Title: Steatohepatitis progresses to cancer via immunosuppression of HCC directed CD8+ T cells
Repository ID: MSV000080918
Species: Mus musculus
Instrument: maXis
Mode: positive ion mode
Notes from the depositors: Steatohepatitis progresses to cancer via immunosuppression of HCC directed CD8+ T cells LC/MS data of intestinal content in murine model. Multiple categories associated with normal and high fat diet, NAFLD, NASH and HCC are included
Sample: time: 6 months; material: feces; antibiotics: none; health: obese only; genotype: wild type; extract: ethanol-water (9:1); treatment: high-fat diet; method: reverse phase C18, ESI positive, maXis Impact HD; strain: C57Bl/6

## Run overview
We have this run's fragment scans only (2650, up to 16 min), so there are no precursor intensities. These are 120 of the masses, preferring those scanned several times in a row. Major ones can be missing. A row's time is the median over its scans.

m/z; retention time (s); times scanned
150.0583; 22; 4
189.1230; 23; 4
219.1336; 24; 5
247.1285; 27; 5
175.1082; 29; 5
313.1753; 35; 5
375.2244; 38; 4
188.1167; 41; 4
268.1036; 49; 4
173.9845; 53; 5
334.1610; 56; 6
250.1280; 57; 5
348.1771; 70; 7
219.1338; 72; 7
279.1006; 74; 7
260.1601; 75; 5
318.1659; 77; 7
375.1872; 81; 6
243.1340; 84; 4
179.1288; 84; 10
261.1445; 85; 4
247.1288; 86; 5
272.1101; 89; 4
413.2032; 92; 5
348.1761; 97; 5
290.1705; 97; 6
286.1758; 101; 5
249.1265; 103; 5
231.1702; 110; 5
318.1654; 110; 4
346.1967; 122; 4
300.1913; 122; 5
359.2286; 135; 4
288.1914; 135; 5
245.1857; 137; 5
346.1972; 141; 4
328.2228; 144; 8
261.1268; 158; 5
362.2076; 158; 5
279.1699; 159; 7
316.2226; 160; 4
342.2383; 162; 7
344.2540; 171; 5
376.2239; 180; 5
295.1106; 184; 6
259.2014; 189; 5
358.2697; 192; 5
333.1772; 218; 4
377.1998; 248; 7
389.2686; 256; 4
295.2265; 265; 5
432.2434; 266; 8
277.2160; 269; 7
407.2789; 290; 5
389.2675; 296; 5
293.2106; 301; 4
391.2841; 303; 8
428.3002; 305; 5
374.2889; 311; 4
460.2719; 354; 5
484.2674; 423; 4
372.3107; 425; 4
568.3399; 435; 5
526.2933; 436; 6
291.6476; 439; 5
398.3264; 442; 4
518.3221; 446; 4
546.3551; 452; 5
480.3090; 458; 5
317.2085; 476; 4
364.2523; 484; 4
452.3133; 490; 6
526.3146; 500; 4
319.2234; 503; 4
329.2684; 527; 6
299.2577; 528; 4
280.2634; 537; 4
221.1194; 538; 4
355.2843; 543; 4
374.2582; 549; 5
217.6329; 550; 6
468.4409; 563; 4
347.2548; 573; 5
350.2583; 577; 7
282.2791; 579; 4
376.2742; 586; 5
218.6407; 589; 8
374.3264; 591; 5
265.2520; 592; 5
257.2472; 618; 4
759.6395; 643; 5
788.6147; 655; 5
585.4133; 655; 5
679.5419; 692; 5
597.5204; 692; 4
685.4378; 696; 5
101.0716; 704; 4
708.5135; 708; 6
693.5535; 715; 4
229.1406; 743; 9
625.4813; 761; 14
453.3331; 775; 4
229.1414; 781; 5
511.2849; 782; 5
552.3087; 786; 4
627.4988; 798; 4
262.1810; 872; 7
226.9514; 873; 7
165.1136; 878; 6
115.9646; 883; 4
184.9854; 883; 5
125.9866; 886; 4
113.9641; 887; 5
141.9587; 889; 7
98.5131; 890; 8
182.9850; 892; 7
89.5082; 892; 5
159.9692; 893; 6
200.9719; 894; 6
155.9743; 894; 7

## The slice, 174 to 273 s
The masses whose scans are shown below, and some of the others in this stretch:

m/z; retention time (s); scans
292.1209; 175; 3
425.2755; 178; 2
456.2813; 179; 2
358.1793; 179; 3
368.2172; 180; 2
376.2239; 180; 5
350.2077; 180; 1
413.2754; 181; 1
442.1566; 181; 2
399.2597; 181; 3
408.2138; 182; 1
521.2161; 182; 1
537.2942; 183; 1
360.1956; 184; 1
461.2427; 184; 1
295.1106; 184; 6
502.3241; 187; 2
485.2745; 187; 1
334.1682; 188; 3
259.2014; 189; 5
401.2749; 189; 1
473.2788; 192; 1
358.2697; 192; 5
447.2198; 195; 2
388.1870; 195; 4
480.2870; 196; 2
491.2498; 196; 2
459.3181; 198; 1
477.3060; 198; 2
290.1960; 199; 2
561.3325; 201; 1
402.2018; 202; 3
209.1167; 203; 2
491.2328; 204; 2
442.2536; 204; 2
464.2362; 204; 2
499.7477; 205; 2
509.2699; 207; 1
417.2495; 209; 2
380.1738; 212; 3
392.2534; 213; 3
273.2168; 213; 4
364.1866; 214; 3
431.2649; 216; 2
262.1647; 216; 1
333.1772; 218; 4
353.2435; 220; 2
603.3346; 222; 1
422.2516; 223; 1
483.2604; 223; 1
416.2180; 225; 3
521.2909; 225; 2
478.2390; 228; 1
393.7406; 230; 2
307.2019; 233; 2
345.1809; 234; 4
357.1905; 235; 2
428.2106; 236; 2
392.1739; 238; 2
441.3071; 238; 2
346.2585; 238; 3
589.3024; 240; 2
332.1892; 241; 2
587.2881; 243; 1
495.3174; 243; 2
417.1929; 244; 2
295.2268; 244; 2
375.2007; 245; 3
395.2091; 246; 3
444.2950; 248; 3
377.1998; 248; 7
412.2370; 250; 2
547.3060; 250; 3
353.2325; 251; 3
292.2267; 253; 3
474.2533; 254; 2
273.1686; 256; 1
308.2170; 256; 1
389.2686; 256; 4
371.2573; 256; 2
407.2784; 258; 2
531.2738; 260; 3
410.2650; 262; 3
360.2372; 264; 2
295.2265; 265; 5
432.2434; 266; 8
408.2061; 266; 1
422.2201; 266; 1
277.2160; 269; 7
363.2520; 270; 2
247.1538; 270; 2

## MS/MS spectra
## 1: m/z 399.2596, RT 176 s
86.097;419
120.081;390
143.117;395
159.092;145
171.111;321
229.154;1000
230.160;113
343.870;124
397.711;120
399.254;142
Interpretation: Best ion formula, uncertain: C19H35N4O5+. (p = 0.65).
Fragment ions:
  86.097 C5H12N+
  120.081 C8H10N+
  143.117 C7H15N2O+
  159.092 C10H11N2+
  229.154 C11H21N2O3+

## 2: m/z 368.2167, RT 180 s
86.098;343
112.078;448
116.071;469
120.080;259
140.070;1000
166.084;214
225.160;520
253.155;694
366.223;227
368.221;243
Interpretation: C18H30N3O5+; most likely C18H29N3O5 as [M+H]+. No structure assigned. A better scan would help confirm this. (p = 0.74).
Fragment ions:
  116.071 C5H10NO2+
  225.160 C12H21N2O2+
  253.155 C13H21N2O3+
  368.221 C18H30N3O5+ precursor

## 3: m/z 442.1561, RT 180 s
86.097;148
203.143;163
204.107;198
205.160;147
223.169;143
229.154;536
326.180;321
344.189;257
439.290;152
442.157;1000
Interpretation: Low-mass fragments fit 86.097 C5H12N+. Candidate ion formulas, none certain: C20H29ClN3O4S+ 0.14.

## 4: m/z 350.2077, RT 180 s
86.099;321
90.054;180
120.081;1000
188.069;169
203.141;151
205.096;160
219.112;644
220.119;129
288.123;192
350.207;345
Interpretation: Tentatively Leu-Ala-Phe, CC(C)CC(N)C(=O)NC(C)C(=O)NC(Cc1ccccc1)C(=O)O or a related isomer (C18H27N3O4, [M+H]+). (p = 0.51).
Fragment ions:
  90.054 C3H8NO2+
  120.081 C8H10N+
  203.141 C12H17N3+•
  219.112 C12H15N2O2+
  350.207 C18H28N3O4+ precursor

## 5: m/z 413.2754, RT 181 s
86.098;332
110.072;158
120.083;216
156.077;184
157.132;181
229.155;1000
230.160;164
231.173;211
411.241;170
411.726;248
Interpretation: Best ion formula, uncertain: C20H37N4O5+. (p = 0.77).
Fragment ions:
  110.072 C5H8N3+
  156.077 C6H10N3O2+
  229.155 C11H21N2O3+
  231.173 C14H21N3+•

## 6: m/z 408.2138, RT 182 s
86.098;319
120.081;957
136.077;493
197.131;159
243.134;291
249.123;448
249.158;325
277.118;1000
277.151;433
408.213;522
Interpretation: Tentatively Phe-Leu-Glu, CC(C)CC(NC(=O)C(N)Cc1ccccc1)C(=O)NC(CCC(=O)O)C(=O)O or a related isomer (C20H29N3O6, [M+H]+). (p = 0.51).
Fragment ions:
  120.081 C8H10N+
  136.077 C8H10NO+
  243.134 C11H19N2O4+
  249.123 C13H17N2O3+
  277.118 C14H17N2O4+
  408.213 C20H30N3O6+ precursor

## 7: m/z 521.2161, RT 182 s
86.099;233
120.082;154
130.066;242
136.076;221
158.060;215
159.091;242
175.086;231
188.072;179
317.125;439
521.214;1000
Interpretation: Best ion formula, uncertain: C26H29N6O6+. A better scan would help confirm this. (p = 0.63).
Fragment ions:
  130.066 C9H8N+
  136.076 C8H10NO+
  158.060 C10H8NO+
  159.091 C10H11N2+
  175.086 C10H11N2O+
  317.125 C15H17N4O4+
  521.214 C26H29N6O6+ precursor

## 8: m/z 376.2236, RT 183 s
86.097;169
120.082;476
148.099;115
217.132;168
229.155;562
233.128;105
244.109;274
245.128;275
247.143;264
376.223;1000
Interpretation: C20H30N3O4+; most likely C20H29N3O4 as [M+H]+. No structure assigned. (p = 0.81).
Candidates for C20H29N3O4 [M+H]+, with the chance of each:
  Phe-Pro-Ile, CCC(C)C(NC(=O)C1CCCN1C(=O)C(N)Cc1ccccc1)C(=O)O, p=0.31
  not listed, p=0.69
Fragment ions:
  86.097 C5H12N+
  120.082 C8H10N+
  148.099 C9H12N2+•
  229.155 C11H21N2O3+
  244.109 C13H14N3O2+
  245.128 C14H17N2O2+
  376.223 C20H30N3O4+ precursor

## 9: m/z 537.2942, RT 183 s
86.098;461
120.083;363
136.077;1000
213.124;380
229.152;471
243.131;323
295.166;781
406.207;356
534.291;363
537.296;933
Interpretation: Not annotated.

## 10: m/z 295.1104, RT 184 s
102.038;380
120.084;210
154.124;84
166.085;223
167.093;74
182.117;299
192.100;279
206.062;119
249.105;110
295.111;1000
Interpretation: Best ion formula, uncertain: C14H19N2O3S+. A better scan would help confirm this.

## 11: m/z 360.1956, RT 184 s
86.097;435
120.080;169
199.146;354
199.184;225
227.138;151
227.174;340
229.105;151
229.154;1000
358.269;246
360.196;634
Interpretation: Best ion formula, uncertain: C16H30N3O4S+. A better scan would help confirm this.

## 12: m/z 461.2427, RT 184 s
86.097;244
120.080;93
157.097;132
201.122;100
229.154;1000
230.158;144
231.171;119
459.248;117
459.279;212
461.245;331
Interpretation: C20H37N4O6S+; most likely C20H36N4O6S as [M+H]+. No structure assigned. (p = 0.87).
Candidates for C20H36N4O6S [M+H]+, with the chance of each:
  CCC(C)C(NC(=O)C1CCCN1C(=O)C(CCSC)NC(=O)C(N)C(C)O)C(=O)O (in silico), p=0.08
  CSCCC(NC(=O)C(N)C(C)O)C(=O)N1CCCC1C(=O)NC(CC(C)C)C(=O)O (in silico), p=0.03
  not listed, p=0.89
Fragment ions:
  86.097 C5H12N+
  120.080 C8H10N+
  157.097 C7H13N2O2+
  229.154 C11H21N2O3+
  231.171 C11H23N2O3+
  461.245 C20H37N4O6S+ precursor

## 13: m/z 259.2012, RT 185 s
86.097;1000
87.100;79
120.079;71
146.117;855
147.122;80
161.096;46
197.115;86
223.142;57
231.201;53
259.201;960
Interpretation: C13H27N2O3+; most likely C13H26N2O3 as [M+H]+. No structure assigned. A better scan would help confirm this. (p = 0.70).
Candidates for C13H26N2O3 [M+H]+, with the chance of each:
  Leu-leu-ome, COC(=O)C(CC(C)C)NC(=O)C(N)CC(C)C, p=0.07
  methyl 2-(3-isopentylureido)-3-methylpentanoate, CCC(C)C(NC(=O)NCCC(C)C)C(=O)OC, p=0.03
  not listed, p=0.90
Fragment ions:
  86.097 C5H12N+
  146.117 C7H16NO2+
  259.201 C13H27N2O3+ precursor

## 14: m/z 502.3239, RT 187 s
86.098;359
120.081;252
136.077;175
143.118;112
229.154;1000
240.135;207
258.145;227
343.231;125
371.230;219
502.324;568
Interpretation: Best ion formula, uncertain: C23H44N5O7+. A better scan would help confirm this. (p = 0.72).
Fragment ions:
  120.081 C8H10N+
  136.077 C8H10NO+
  143.118 C7H15N2O+
  240.135 C11H18N3O3+
  258.145 C11H20N3O4+
  371.230 C17H31N4O5+
  502.324 C23H44N5O7+ precursor

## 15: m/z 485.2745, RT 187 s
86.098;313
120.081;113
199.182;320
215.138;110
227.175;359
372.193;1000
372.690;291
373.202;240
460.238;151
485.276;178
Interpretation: Best ion formula, uncertain: C26H37N4O5+. This spectrum alone may not be enough to confirm it. (p = 0.67).
Fragment ions:
  120.081 C8H10N+
  199.182 C11H23N2O+
  227.175 C12H23N2O2+
  372.193 C20H26N3O4+
  485.276 C26H37N4O5+ precursor

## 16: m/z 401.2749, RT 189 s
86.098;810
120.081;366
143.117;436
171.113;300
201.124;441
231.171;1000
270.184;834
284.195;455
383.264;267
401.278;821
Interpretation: The ion is C19H37N4O5+. A better scan would help confirm this.

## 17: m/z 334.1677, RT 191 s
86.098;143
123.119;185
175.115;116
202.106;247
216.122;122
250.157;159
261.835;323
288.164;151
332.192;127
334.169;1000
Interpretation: Best ion formula, uncertain: C15H28NO5S+. A better scan would help confirm this.

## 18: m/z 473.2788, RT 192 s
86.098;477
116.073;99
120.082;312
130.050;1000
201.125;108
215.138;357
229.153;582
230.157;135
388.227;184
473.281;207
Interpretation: Low-mass fragments fit 130.050 C5H8NO3+.

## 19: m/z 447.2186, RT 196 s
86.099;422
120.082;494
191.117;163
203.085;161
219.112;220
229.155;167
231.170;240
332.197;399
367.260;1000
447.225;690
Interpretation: Unknown.

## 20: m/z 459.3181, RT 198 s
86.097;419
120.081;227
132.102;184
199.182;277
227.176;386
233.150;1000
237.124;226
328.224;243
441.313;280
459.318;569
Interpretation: C22H43N4O6+; most likely C22H42N4O6 as [M+H]+. No structure assigned. (p = 0.91).
Fragment ions:
  86.097 C5H12N+
  120.081 C8H10N+
  132.102 C6H14NO2+
  227.176 C12H23N2O2+
  233.150 C10H21N2O4+
  237.124 C12H17N2O3+
  328.224 C16H30N3O4+
  459.318 C22H43N4O6+ precursor

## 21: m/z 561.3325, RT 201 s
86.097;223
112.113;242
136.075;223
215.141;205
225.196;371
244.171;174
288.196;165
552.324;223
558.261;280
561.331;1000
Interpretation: Low-mass fragments fit 86.097 C5H12N+.

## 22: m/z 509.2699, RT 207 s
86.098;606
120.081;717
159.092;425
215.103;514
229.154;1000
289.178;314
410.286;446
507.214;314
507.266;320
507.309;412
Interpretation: Low-mass fragments fit 159.092 C10H11N2+, 120.081 C8H10N+.

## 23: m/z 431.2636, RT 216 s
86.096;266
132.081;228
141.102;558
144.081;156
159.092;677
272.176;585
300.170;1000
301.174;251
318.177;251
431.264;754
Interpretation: Best ion formula, uncertain: C23H35N4O4+. (p = 0.57).
Fragment ions:
  86.096 C5H12N+
  132.081 C9H10N+
  141.102 C7H13N2O+
  144.081 C10H10N+
  159.092 C10H11N2+
  272.176 C16H22N3O+
  300.170 C17H22N3O2+
  431.264 C23H35N4O4+ precursor

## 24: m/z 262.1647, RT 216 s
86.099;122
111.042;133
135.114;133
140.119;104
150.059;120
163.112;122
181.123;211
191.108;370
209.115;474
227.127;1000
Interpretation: The ion is C12H24NO5+. (p = 0.98).
Fragment ions:
  163.112 C11H15O+
  181.123 C11H17O2+
  227.127 C12H19O4+

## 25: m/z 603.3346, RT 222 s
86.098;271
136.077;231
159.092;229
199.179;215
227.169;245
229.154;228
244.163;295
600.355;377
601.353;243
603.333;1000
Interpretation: Low-mass fragments fit 159.092 C10H11N2+, 136.077 C8H10NO+.

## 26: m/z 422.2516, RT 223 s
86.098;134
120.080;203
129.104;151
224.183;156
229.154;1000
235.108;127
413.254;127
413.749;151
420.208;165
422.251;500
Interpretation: Low-mass fragments fit 120.080 C8H10N+.

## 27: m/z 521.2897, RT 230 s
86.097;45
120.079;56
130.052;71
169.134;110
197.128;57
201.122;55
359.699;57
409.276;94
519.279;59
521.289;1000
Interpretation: Low-mass fragments fit 169.134 C9H17N2O+, 86.097 C5H12N+.

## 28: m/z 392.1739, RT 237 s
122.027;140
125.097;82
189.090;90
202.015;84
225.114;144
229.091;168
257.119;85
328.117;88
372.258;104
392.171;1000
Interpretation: Low-mass fragments fit 125.097 C8H13O+.

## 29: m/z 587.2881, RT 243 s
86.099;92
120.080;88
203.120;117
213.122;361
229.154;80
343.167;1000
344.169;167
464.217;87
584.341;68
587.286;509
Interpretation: Low-mass fragments fit 120.080 C8H10N+.

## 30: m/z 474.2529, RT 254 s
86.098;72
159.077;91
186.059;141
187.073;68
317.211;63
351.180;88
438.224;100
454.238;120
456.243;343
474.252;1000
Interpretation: Mass differences fit H2O to 456.243. Low-mass fragments fit 159.077 C6H11N2O3+.

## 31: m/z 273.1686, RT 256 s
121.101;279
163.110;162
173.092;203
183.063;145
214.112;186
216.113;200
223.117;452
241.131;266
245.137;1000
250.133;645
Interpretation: Mass differences fit C2H4 to 245.137. Low-mass fragments fit 121.101 C9H13+.

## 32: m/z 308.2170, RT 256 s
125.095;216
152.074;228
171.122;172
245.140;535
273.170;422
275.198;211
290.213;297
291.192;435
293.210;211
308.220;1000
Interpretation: Mass differences fit NH3 to 291.192.

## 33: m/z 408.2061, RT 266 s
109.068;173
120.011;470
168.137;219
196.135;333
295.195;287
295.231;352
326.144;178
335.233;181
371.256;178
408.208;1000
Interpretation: Unassigned.

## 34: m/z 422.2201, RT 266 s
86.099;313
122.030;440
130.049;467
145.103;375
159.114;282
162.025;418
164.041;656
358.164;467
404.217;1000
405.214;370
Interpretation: Unknown.

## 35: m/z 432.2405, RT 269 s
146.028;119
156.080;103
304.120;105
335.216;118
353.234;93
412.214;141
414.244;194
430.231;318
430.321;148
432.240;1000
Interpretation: No annotation.

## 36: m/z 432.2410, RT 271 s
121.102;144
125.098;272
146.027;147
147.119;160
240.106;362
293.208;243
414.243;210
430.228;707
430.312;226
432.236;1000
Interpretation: Low-mass fragments fit 121.102 C9H13+.

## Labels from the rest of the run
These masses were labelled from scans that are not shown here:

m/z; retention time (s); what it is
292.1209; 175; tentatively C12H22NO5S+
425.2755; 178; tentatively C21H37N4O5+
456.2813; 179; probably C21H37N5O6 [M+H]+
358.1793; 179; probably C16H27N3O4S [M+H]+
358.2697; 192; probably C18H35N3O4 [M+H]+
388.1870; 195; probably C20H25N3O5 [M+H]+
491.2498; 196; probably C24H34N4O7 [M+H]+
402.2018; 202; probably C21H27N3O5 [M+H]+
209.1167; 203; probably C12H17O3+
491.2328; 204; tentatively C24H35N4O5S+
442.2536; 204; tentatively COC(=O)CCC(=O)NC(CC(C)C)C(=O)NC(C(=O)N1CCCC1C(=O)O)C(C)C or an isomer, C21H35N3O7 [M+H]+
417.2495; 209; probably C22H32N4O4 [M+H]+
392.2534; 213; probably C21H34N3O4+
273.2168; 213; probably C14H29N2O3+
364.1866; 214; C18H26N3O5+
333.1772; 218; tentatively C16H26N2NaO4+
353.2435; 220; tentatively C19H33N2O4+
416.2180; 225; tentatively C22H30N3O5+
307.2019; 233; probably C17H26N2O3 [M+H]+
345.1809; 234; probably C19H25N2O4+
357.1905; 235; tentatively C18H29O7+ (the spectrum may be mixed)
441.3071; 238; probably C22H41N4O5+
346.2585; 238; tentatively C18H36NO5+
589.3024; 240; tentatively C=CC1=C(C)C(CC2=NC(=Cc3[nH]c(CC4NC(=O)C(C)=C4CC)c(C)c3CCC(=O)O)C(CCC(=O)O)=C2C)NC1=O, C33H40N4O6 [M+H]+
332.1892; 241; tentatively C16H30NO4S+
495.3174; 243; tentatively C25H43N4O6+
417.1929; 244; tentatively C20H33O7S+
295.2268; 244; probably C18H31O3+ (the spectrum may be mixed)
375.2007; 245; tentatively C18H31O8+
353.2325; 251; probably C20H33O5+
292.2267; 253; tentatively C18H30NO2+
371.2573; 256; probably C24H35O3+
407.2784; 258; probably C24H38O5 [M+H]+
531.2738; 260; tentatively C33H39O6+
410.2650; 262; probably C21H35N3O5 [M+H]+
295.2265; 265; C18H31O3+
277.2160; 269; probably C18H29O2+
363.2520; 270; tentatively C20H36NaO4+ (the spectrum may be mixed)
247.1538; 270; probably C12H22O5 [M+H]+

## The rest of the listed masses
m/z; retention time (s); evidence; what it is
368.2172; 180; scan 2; probably C18H29N3O5 [M+H]+
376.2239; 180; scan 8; probably C20H29N3O4 [M+H]+
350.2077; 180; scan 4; tentatively Leu-Ala-Phe or an isomer, C18H27N3O4 [M+H]+
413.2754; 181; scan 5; tentatively C20H37N4O5+
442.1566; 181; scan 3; unlabelled
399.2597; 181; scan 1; tentatively C19H35N4O5+
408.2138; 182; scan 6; tentatively Phe-Leu-Glu or an isomer, C20H29N3O6 [M+H]+
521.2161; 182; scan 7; tentatively C26H29N6O6+
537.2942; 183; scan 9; unlabelled
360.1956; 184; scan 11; tentatively C16H30N3O4S+
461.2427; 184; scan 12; probably C20H36N4O6S [M+H]+
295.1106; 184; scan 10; tentatively C14H19N2O3S+
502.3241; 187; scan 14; tentatively C23H44N5O7+
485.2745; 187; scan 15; tentatively C26H37N4O5+
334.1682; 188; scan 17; tentatively C15H28NO5S+
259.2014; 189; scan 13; probably C13H26N2O3 [M+H]+
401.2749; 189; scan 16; probably C19H37N4O5+
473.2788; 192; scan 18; unlabelled
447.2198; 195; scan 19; unlabelled
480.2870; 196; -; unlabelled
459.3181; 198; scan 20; probably C22H42N4O6 [M+H]+
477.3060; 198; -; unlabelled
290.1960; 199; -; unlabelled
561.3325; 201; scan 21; unlabelled
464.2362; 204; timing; probably [M+Na]+ of the molecule that gives 442.2536 (C21H35N3O7)
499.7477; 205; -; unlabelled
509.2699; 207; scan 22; unlabelled
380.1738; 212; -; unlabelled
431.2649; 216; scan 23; tentatively C23H35N4O4+
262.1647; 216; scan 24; C12H24NO5+
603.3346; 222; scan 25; unlabelled
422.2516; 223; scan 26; unlabelled
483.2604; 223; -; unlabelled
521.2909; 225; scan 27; unlabelled
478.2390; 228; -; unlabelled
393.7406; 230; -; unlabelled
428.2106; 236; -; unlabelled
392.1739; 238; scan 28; unlabelled
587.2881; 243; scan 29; unlabelled
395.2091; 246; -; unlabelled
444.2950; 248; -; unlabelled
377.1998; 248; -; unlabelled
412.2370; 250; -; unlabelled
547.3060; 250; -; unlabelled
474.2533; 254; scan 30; unlabelled
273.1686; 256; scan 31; unlabelled
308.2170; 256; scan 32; unlabelled
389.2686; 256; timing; probably [M+H-H2O]+ of the molecule that gives 407.2784 (C24H38O5)
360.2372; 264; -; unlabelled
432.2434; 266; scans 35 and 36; unlabelled
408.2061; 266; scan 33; unlabelled
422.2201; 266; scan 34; unlabelled

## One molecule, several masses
- At 204 s, 2 masses probably come from one molecule, tentatively COC(=O)CCC(=O)NC(CC(C)C)C(=O)NC(C(=O)N1CCCC1C(=O)O)C(C)C or an isomer (C21H35N3O7): 442.2536 [M+H]+ and 464.2362 [M+Na]+.
- At 258 s, 2 masses probably come from one molecule, C24H38O5: 407.2784 [M+H]+ and 389.2686 [M+H-H2O]+.